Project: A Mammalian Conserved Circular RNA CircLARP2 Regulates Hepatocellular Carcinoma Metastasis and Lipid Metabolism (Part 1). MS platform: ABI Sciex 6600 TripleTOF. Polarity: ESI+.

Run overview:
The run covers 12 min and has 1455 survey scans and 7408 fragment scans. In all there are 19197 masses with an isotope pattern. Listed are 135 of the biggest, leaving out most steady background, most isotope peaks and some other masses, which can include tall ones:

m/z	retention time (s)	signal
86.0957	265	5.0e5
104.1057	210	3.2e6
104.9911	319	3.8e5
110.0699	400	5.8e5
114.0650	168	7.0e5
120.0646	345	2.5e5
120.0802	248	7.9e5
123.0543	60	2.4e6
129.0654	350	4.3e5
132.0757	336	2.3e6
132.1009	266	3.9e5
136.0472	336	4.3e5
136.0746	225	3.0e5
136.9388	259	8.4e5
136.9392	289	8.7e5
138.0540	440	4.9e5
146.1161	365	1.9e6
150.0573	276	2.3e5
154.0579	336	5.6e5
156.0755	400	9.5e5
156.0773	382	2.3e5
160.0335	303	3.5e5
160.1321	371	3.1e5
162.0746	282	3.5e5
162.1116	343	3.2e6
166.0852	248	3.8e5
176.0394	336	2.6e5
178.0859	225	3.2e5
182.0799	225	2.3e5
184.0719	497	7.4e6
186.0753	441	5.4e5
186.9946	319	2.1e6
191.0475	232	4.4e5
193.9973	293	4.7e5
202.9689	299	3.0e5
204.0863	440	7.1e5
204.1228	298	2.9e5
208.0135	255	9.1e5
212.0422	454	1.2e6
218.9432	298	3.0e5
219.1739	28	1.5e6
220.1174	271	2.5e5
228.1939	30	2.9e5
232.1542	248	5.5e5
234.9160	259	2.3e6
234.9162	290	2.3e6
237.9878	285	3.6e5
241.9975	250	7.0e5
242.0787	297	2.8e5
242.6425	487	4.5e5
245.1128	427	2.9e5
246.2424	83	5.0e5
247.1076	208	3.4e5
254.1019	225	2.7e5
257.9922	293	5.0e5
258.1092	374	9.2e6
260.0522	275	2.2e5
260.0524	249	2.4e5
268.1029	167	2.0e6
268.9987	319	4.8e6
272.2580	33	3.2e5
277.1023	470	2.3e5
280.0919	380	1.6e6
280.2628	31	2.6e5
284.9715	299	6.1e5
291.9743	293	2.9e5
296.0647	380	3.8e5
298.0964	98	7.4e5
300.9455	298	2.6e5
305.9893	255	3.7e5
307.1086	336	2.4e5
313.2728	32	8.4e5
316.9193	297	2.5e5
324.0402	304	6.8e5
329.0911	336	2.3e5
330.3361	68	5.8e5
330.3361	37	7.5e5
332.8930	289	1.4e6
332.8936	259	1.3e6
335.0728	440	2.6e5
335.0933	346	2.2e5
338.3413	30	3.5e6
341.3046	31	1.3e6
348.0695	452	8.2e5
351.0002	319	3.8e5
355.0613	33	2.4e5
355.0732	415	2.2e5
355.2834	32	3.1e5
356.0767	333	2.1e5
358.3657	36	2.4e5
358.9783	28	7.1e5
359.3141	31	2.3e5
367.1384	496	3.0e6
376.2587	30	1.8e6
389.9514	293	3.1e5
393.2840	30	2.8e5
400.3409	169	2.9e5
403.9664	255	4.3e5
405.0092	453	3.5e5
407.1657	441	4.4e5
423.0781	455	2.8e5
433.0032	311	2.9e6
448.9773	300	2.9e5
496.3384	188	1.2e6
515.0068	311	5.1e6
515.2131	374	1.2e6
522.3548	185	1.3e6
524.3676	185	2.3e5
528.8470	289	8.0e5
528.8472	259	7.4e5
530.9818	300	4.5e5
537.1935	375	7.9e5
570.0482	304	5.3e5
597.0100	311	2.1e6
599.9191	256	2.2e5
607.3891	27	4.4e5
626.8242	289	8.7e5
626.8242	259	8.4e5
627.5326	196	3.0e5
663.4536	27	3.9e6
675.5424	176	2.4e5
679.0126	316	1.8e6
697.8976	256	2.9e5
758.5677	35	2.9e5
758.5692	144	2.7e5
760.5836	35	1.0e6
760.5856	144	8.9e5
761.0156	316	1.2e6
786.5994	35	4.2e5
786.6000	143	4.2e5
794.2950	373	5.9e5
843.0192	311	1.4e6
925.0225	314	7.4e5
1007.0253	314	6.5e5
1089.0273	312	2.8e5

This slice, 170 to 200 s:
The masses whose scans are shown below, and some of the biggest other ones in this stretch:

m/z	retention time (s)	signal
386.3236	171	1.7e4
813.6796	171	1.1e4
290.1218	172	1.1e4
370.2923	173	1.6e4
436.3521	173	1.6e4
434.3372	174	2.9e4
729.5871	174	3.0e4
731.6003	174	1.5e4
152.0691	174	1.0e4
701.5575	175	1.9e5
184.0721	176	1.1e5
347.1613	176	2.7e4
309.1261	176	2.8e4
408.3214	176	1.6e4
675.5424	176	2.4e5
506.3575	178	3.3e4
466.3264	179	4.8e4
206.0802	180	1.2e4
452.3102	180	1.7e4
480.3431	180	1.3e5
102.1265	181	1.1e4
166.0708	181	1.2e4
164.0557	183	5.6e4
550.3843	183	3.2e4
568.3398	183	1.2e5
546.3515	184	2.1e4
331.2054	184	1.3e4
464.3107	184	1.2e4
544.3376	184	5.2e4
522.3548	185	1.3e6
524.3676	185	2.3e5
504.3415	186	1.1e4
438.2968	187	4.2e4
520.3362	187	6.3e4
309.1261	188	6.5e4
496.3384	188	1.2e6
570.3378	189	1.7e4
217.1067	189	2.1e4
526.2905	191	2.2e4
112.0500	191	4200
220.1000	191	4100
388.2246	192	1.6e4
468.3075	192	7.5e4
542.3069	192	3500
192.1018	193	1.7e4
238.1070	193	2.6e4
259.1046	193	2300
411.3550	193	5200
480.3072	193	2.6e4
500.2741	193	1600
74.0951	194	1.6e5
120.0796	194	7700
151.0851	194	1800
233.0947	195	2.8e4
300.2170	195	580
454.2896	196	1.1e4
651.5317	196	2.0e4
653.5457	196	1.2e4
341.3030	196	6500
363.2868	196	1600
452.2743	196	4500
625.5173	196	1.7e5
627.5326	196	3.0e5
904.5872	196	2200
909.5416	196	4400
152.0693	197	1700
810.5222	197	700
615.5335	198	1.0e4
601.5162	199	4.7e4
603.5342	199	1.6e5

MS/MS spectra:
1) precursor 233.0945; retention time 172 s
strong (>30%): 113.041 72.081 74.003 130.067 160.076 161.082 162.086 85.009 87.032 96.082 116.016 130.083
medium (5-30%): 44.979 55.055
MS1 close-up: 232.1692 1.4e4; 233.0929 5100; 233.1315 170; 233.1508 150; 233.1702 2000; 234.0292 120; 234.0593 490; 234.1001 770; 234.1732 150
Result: Tentative composition C9H17N2O3S+. The call may need more than this one scan.
Peak formulas, by exact mass:
- 44.979: CHS+
- 55.055: C4H7+
- 72.081: C4H10N+
- 85.009: C4H5S+
- 113.041: C6H9S+
- 116.016: C4H6NOS+
- 130.067: C6H12NS+

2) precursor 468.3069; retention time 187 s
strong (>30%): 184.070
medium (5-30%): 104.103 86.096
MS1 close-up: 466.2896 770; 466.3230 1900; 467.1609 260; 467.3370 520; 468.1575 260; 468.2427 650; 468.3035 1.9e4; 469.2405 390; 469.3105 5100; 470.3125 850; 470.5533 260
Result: Ion formula C22H47NO7P+; adduct and structure open. This scan alone may not settle the call.

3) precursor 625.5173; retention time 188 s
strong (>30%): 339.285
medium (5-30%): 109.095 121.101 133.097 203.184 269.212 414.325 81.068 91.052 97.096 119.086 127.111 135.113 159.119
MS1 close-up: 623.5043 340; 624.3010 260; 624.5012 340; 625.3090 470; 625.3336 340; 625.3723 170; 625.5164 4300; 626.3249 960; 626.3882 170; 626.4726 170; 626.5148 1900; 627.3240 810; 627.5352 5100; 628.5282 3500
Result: Tentative composition C41H69O4+. This scan alone may not settle the call.

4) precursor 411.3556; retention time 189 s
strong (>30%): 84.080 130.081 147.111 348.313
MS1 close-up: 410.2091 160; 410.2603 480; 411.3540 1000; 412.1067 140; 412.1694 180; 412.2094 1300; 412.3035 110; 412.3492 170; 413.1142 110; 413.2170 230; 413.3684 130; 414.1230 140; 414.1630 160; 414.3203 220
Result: A weak lead: FA 18:1 amide of lysine, C24H46N2O3, [M+H]+.
Peak formulas, by exact mass:
- 84.080: C5H10N+
- 147.111: C6H15N2O2+

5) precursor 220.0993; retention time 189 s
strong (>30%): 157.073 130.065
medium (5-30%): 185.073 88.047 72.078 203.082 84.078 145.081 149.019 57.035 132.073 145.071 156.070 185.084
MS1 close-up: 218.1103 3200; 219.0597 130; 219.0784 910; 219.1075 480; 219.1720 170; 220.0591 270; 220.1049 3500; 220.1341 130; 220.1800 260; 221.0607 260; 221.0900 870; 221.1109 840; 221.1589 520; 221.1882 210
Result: Small ions: 57.035 C3H5O+. Ranked ion formulas (unconfirmed): C9H18NO3S+, score 0.20.

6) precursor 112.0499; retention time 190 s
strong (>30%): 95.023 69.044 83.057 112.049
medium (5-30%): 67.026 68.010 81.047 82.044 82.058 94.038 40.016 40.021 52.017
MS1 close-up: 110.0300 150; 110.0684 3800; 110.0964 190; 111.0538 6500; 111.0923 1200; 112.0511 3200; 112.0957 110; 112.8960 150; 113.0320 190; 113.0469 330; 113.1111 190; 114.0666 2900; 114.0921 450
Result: Ion formula C4H6N3O+; adduct and structure open. This scan alone may not settle the call.

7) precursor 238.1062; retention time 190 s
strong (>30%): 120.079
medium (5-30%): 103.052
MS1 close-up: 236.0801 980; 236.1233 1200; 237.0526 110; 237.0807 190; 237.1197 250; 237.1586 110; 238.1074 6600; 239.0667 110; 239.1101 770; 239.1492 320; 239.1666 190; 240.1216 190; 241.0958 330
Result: Ion formula C12H16NO4+; adduct and structure open. Likely class: Carboxylic acids and derivatives. This scan alone may not settle the call.

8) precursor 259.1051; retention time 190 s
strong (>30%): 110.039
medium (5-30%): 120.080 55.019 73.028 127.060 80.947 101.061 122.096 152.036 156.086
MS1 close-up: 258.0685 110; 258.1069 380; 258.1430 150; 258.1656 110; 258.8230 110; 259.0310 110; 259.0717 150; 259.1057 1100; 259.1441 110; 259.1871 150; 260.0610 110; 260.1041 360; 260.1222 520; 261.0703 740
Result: Tentative composition C9H15N4O5+. Some main peaks are unassigned, so the spectrum may be mixed.

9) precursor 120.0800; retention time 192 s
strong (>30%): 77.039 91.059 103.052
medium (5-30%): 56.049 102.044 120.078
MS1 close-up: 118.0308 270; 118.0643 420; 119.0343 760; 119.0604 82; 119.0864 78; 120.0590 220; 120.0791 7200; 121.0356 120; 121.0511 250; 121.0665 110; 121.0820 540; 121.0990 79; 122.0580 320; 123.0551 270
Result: Ion formula C8H10N+; adduct and structure open. Possibly formed in the source.

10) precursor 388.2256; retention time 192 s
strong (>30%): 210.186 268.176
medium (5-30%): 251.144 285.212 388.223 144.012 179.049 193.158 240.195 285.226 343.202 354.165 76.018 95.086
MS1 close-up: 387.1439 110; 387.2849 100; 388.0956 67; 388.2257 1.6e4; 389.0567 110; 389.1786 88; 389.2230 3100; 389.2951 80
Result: Neutral losses: CH3NO to 343.202. Small ions: 95.086 C7H11+. Ranked ion formulas (unconfirmed): C18H34N3O4S+, score 0.11.

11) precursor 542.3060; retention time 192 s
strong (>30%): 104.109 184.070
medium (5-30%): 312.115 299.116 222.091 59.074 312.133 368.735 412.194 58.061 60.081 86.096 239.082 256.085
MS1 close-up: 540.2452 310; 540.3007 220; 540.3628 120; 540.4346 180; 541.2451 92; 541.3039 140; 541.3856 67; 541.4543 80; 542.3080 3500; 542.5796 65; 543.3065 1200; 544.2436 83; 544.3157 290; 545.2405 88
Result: Small ions: 86.096 C5H12N+, 60.081 C3H10N+.

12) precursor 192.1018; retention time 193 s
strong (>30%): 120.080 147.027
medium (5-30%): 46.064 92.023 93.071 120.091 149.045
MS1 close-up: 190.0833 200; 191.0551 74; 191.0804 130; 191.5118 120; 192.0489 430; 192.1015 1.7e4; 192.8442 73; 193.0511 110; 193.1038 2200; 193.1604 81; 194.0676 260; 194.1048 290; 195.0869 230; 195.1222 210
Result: Tentative composition C11H14NO2+. This scan alone may not settle the call.
Peak formulas, by exact mass:
- 46.064: C2H8N+
- 93.071: C7H9+ (loss of C4H5NO2)
- 120.080: C8H10N+ (loss of C3H4O2)

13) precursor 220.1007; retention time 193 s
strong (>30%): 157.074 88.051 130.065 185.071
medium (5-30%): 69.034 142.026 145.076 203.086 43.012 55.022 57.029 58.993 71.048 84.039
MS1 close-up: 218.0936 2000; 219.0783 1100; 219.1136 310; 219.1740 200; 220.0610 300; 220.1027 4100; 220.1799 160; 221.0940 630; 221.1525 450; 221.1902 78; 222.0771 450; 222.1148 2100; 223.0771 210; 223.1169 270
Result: Small ions: 69.034 C4H5O+.

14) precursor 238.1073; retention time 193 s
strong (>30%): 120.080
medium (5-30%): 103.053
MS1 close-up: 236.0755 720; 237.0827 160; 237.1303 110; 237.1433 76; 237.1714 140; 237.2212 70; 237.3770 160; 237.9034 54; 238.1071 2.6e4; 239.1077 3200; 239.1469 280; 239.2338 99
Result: C12H15NO4, seen as [M+H]+. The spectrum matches N-lactoyl-phenylalanine, c1ccccc1CC(NC(=O)C(C)O)C(=O)O (MSI level 2). Compound class: Organic acids and derivatives / Carboxylic acids and derivatives.
Peak formulas, by exact mass:
- 103.053: C8H7+
- 120.080: C8H10N+ phenylalanine immonium

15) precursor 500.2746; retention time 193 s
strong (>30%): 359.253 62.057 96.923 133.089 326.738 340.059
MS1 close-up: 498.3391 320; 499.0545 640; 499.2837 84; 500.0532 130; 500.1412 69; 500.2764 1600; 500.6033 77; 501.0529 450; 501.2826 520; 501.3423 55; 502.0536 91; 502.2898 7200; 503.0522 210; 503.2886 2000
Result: A weak lead: LPE 18:2, C23H44NO7P, [M+Na]+. Another ion of the same compound would help confirm this.
Peak formulas, by exact mass:
- 359.253: C21H36NaO3+

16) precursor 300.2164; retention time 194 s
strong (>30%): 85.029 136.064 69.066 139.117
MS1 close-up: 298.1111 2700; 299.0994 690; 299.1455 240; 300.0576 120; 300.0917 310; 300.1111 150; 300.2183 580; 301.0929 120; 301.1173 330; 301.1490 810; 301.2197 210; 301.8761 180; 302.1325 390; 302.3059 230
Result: Tentative composition C16H30NO4+. Some main peaks are unassigned, so the spectrum may be mixed. The spectrum may be mixed.

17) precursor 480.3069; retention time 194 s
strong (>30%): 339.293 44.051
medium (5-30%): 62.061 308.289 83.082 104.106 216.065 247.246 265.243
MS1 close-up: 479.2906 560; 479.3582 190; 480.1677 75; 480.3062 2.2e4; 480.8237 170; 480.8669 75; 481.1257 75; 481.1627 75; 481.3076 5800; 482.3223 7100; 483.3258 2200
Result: Ion formula C23H47NO7P+; adduct and structure open. This scan alone may not settle the call. Some main peaks are unassigned, so the spectrum may be mixed.

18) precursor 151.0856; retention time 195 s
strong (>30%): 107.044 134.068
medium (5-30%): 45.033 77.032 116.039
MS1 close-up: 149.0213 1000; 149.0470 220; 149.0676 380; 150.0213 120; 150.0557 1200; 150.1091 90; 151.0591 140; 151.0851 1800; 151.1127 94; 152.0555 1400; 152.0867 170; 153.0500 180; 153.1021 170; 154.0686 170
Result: Ion formula C8H11N2O+; adduct and structure open. This scan alone may not settle the call. Some main peaks are unassigned, so the spectrum may be mixed.

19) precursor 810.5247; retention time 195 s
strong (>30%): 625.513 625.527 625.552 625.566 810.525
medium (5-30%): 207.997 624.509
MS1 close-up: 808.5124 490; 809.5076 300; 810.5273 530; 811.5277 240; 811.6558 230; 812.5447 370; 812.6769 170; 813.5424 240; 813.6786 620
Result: Lipid: PS 38:5 (C44H76NO10P, [M+H]+). Only the total of carbons and double bonds is known.
Peak formulas, by exact mass:
- 625.527: C38H74O4P+
- 625.552: C42H73O3+
- 810.525: C44H77NO10P+ (precursor)

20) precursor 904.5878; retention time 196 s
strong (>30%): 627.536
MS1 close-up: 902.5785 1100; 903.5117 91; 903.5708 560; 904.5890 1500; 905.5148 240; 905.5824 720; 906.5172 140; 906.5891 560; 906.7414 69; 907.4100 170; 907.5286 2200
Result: [M+NH4]+ of PI 38:4, C47H83O13P (rule-based lipid annotation).
Peak formulas, by exact mass:
- 627.536: C41H71O4+

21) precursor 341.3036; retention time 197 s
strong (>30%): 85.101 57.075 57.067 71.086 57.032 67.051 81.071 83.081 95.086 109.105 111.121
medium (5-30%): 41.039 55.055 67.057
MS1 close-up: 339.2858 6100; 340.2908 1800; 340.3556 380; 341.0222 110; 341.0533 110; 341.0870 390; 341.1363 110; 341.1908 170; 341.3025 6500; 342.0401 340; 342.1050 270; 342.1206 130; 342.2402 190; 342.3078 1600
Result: Small ions: 95.086 C7H11+, 85.101 C6H13+, 81.071 C6H9+, 71.086 C5H11+, 57.032 C3H5O+, 55.055 C4H7+, 41.039 C3H5+.

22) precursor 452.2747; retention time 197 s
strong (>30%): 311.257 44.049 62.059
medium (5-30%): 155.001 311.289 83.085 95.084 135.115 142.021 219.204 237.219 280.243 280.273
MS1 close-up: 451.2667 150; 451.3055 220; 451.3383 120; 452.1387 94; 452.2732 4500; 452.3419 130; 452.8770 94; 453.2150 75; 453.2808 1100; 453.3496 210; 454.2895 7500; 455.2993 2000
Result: Lipid: LPE 16:1 (C21H42NO7P, [M+H]+).
Peak formulas, by exact mass:
- 44.049: C2H6N+
- 62.059: C2H8NO+
- 83.085: C6H11+
- 237.219: C16H29O+
- 311.257: C19H35O3+

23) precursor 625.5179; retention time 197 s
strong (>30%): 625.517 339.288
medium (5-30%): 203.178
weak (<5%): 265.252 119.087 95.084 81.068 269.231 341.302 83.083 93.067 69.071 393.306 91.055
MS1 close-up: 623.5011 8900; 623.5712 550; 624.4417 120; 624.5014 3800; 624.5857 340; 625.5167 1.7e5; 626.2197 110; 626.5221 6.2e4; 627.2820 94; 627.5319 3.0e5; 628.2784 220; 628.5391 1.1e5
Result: Ion formula C39H70NaO4+; adduct and structure open. Another ion of the same compound would help confirm this.
Peak formulas, by exact mass:
- 69.071: C5H9+
- 91.055: C7H7+
- 265.252: C18H33O+
- 341.302: C21H41O3+
- 625.517: C39H70NaO4+ (precursor)

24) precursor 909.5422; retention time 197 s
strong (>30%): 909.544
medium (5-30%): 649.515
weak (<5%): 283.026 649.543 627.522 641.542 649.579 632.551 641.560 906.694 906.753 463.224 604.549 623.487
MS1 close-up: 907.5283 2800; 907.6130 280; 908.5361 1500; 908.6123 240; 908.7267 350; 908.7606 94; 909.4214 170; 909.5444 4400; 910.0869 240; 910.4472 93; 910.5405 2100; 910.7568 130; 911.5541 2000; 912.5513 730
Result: Appears at about the same time as scan 20, and the two masses fit one molecule, C47H83O13P, as [M+NH4]+ there and [M+Na]+ here. A weak lead: PI 38:4, C47H83O13P, [M+Na]+. Another ion of the same compound would help confirm this.

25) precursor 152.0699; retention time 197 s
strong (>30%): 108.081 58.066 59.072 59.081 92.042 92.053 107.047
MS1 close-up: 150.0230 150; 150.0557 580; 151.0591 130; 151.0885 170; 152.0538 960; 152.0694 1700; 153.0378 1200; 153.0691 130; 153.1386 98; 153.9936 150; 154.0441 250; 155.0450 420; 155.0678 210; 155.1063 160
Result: Likely formula C8H9NO2 ([M+H]+, ion C8H10NO2+).

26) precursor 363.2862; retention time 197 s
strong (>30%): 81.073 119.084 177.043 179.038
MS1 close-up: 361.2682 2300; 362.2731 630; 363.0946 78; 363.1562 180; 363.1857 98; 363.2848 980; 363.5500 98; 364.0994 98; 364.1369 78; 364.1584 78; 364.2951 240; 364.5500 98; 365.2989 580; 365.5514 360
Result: Ion formula C21H40NaO3+; adduct and structure open. Another ion of the same compound would help confirm this. Some main peaks are unassigned, so the spectrum may be mixed.

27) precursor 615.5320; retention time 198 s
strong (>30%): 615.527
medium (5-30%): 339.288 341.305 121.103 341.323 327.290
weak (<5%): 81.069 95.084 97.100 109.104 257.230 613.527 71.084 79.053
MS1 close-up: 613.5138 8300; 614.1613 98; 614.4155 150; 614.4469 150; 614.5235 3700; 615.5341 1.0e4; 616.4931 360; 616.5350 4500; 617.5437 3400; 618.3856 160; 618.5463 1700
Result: Small ions: 97.100 C7H13+, 71.084 C5H11+.

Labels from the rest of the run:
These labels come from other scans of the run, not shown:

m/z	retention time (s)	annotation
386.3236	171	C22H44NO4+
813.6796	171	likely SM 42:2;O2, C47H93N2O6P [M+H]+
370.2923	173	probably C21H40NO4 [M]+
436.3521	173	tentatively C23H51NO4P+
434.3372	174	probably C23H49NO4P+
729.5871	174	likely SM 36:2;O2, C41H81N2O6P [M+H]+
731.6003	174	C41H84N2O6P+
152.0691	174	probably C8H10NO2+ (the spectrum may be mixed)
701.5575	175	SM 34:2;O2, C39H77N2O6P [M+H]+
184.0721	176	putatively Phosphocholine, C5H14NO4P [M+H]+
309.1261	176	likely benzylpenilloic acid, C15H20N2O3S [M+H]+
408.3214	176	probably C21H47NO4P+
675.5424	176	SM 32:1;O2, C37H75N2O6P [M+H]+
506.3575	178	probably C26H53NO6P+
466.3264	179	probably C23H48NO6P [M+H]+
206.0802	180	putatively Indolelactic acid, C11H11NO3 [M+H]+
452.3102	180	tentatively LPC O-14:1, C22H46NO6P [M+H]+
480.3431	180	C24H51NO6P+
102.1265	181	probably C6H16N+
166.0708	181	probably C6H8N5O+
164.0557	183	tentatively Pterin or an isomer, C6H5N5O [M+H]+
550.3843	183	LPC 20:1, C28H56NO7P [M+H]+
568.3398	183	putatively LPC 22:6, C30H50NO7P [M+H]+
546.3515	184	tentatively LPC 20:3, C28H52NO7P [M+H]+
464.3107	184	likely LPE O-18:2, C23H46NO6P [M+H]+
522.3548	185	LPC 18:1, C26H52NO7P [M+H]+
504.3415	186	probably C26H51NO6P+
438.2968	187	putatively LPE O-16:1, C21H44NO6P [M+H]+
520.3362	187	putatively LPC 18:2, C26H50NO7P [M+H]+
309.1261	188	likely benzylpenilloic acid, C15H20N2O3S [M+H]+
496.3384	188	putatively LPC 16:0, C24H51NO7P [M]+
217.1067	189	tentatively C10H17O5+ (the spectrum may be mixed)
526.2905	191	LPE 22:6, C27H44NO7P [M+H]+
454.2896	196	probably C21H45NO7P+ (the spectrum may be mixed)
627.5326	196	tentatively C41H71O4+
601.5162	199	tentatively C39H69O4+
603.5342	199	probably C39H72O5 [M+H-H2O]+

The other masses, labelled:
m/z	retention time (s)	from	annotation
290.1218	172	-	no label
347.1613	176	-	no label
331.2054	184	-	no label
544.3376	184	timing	probably [M+Na]+ of the molecule that gives 522.3548 (LPC 18:1)
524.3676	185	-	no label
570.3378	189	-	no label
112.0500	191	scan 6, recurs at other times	probably C4H6N3O+ (perhaps background, or a peak's tail)
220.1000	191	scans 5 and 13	no label
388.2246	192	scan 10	no label
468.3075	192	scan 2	probably C22H47NO7P+
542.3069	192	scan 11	no label
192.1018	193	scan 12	tentatively C11H14NO2+
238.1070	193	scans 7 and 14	putatively N-lactoyl-phenylalanine, C12H15NO4 [M+H]+
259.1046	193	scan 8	tentatively C9H15N4O5+ (the spectrum may be mixed)
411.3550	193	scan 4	tentatively FA 18:1 amide of lysine, C24H46N2O3 [M+H]+
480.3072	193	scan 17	probably C23H47NO7P+ (the spectrum may be mixed)
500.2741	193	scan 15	tentatively LPE 18:2, C23H44NO7P [M+Na]+
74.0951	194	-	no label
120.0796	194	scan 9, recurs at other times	probably C8H10N+ (perhaps background, or a peak's tail)
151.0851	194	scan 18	probably C8H11N2O+ (the spectrum may be mixed)
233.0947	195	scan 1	tentatively C9H17N2O3S+
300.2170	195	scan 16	tentatively C16H30NO4+ (the spectrum may be mixed)
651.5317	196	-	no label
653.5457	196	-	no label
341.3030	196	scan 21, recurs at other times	no label (perhaps background, or a peak's tail)
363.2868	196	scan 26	probably C21H40NaO3+ (the spectrum may be mixed)
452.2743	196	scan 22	LPE 16:1, C21H42NO7P [M+H]+
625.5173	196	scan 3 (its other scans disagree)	tentatively C41H69O4+
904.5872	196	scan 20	PI 38:4, C47H83O13P [M+NH4]+
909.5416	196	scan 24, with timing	probably [M+Na]+ of the molecule that gives 904.5872 (PI 38:4)
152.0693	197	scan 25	probably C8H9NO2 [M+H]+
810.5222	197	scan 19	PS 38:5, C44H76NO10P [M+H]+
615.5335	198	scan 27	no label

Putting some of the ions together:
- At 185 s, 2 masses probably come from one molecule, LPC 18:1 (C26H52NO7P): 522.3548 [M+H]+ and 544.3376 [M+Na]+.
- At 196 s, 2 masses probably come from one molecule, PI 38:4 (C47H83O13P): 904.5872 [M+NH4]+ and 909.5416 [M+Na]+.